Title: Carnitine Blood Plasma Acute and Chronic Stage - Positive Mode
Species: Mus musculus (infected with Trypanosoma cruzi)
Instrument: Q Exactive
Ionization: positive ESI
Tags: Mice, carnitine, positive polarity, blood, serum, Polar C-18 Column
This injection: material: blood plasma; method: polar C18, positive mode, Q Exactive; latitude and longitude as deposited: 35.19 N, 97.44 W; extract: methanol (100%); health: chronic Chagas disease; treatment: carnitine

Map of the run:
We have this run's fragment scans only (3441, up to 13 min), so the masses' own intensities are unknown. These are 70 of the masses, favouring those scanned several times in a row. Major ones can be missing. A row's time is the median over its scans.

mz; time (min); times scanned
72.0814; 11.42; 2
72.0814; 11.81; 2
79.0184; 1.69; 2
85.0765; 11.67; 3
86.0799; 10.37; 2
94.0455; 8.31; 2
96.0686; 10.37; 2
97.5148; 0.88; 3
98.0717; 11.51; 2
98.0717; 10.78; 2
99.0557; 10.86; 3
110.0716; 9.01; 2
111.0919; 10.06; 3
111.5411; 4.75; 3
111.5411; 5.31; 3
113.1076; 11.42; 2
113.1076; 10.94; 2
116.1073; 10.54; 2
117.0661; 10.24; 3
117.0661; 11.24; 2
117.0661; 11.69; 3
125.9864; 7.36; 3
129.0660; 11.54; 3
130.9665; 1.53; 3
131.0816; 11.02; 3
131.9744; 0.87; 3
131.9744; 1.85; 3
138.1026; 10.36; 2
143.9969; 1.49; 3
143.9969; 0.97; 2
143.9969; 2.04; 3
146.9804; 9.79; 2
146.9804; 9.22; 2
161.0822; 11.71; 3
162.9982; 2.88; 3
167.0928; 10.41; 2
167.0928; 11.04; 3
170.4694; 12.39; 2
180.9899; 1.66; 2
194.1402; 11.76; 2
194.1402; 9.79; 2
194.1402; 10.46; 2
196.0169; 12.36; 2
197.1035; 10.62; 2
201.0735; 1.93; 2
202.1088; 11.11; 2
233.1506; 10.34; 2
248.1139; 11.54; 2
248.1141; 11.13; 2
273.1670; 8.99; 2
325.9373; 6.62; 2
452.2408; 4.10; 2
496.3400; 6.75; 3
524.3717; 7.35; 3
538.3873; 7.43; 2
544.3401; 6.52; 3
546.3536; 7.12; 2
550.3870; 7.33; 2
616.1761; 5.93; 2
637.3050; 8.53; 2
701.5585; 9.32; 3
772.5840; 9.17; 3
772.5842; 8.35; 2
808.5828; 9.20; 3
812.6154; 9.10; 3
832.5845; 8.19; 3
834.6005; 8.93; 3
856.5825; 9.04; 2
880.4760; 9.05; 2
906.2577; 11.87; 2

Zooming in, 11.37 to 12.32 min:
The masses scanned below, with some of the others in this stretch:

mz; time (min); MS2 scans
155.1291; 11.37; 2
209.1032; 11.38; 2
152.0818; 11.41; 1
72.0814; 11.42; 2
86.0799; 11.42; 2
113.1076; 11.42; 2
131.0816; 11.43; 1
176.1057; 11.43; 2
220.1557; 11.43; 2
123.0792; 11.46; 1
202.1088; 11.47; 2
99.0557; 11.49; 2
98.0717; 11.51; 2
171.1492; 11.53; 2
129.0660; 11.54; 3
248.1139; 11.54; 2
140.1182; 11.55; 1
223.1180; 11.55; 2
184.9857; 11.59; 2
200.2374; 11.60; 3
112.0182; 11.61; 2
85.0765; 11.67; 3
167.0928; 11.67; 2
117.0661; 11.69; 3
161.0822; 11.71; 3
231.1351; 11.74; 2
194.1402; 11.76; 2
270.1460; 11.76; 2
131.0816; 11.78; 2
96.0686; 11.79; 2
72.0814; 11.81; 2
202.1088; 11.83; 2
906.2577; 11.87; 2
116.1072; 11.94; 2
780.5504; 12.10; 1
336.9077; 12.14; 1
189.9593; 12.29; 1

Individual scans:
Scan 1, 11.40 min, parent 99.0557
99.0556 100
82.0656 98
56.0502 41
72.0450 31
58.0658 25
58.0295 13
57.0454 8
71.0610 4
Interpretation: Mass differences fit HCN to 72.0450, HNCO to 56.0502. C4H7N2O+; most likely C4H6N2O as [M+H]+. No structure assigned.

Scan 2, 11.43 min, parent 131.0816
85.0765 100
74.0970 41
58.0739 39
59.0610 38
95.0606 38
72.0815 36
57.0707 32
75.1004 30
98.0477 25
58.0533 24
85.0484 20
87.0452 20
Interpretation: Mass differences fit 2 H2O to 95.0606, CH2O2 to 85.0765. C5H11N2O2+; most likely C5H10N2O2 as [M+H]+. No structure assigned.

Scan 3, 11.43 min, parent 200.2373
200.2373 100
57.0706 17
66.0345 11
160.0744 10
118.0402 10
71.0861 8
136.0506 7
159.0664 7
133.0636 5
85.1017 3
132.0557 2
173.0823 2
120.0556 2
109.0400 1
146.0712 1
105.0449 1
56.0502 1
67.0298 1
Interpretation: Composition C13H30N+; not identified further.

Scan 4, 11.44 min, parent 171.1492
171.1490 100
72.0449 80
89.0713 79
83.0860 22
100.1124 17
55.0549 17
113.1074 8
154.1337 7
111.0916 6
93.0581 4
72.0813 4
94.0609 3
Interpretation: C9H19N2O+; most likely C9H18N2O as [M+H]+. No structure assigned.
Possible structures for C9H18N2O [M+H]+ (probability):
3-Cyclohexyl-1,1-dimethylurea, CN(C)C(=O)NC1CCCCC1 (27%)
something else (73%)

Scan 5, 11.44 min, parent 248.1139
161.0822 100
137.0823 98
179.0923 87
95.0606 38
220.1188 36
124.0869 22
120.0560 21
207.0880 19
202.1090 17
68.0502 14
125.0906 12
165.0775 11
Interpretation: Mass differences fit CO to 220.1188, CH2O2 to 202.1090. Tentative composition C11H14N5O2+.

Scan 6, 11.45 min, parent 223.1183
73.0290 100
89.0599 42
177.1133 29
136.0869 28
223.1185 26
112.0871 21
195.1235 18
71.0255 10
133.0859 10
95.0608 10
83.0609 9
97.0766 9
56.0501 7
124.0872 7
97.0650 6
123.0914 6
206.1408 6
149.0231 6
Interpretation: Mass differences fit CO to 195.1235, CH2O2 to 177.1133. [M+H]+ of C9H18O6, probably 2-[2-[2-(2-hydroxyethoxy)ethoxy]ethoxy]ethyl formate, O=COCCOCCOCCOCCO.
Possible structures for C9H18O6 [M+H]+ (probability):
2-[2-[2-(2-hydroxyethoxy)ethoxy]ethoxy]ethyl formate, O=COCCOCCOCCOCCO (75%)
something else (25%)

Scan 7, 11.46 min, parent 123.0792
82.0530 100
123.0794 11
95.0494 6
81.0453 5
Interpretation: Low-mass fragments fit 95.0494 C6H7O+, 81.0453 C4H5N2+. Formula: undetermined. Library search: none.

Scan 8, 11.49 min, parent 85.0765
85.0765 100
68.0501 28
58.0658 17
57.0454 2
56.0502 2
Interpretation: Mass differences fit NH3 to 68.0501, HCN to 58.0658. C4H9N2+; most likely C4H8N2 as [M+H]+. No structure assigned.
Possible structures for C4H8N2 [M+H]+ (probability):
4-aminobutanenitrile, N#CCCCN (11%)
2-methylpropane-1,3-diimine, CC(C=N)C=N (4%)
something else (85%)

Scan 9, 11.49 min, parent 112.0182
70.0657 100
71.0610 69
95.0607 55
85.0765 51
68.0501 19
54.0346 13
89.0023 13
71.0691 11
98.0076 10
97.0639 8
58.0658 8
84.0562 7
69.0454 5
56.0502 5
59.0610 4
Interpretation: Formula: undetermined. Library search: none.

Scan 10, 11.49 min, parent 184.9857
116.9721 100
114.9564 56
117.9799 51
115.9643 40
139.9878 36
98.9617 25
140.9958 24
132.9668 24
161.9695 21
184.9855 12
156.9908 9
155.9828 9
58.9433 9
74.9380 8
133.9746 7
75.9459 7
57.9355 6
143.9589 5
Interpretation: Likely inorganic or metal-containing ion.

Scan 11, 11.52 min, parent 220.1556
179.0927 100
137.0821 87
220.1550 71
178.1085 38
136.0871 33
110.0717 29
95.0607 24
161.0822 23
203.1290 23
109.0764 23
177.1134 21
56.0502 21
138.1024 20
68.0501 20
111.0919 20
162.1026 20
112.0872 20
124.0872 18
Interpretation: Mass differences fit NH3 to 203.1290, C3H6 to 178.1085, C3H9N to 161.0822. Tentative composition C11H18N5+.

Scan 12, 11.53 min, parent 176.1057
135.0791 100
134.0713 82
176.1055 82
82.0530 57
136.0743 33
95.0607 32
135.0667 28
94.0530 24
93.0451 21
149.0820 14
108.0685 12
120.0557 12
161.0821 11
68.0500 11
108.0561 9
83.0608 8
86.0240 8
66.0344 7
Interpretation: Low-mass fragments fit 135.0667 C6H7N4+, 134.0713 C7H8N3+, 120.0557 C6H6N3+, 108.0561 C5H6N3+, 68.0500 C4H6N+. Formula: undetermined. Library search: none.

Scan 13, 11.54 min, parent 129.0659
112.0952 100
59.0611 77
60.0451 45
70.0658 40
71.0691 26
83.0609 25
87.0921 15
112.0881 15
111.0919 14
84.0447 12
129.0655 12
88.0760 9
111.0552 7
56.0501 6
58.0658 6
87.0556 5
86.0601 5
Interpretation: Mass differences fit CH3NO to 84.0447, CH2O2 to 83.0609. Composition C5H9N2O2+; not identified further.

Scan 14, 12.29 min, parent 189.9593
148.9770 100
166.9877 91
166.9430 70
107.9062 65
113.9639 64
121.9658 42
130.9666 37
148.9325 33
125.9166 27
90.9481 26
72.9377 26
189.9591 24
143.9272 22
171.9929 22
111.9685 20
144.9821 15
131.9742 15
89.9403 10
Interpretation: Likely inorganic or metal-containing ion.

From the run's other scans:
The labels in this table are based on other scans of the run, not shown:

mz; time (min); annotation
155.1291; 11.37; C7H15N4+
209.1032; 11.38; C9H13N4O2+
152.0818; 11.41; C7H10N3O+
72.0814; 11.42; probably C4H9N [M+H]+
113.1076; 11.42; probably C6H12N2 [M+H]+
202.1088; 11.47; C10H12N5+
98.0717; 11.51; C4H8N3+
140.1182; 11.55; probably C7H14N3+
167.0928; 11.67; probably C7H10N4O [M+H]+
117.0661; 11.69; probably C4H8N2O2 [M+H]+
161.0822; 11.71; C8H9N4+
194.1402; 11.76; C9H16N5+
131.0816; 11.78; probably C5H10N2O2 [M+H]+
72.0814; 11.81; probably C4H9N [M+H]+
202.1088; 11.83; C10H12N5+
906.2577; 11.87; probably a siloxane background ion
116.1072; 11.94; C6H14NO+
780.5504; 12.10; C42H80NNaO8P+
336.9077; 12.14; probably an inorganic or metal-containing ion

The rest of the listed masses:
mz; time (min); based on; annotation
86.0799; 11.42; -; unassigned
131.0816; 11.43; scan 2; probably C5H10N2O2 [M+H]+
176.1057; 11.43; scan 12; unassigned
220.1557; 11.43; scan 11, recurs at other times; tentatively C11H18N5+ (perhaps background, or a peak's tail)
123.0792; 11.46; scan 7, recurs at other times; unassigned (perhaps background, or a peak's tail)
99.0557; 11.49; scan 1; probably C4H6N2O [M+H]+
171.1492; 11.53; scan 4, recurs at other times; probably C9H18N2O [M+H]+ (perhaps background, or a peak's tail)
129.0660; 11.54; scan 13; C5H9N2O2+
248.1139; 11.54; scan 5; tentatively C11H14N5O2+
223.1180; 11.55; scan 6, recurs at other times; likely 2-[2-[2-(2-hydroxyethoxy)ethoxy]ethoxy]ethyl formate, C9H18O6 [M+H]+, usually a lab contaminant (perhaps background, or a peak's tail)
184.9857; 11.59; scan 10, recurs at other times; probably an inorganic or metal-containing ion (perhaps background, or a peak's tail)
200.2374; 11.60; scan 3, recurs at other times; probably C13H30N+ (perhaps background, or a peak's tail)
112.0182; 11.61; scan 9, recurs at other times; unassigned (perhaps background, or a peak's tail)
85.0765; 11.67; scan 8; probably C4H8N2 [M+H]+
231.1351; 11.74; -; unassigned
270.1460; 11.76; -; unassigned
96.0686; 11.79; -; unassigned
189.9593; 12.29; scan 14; probably an inorganic or metal-containing ion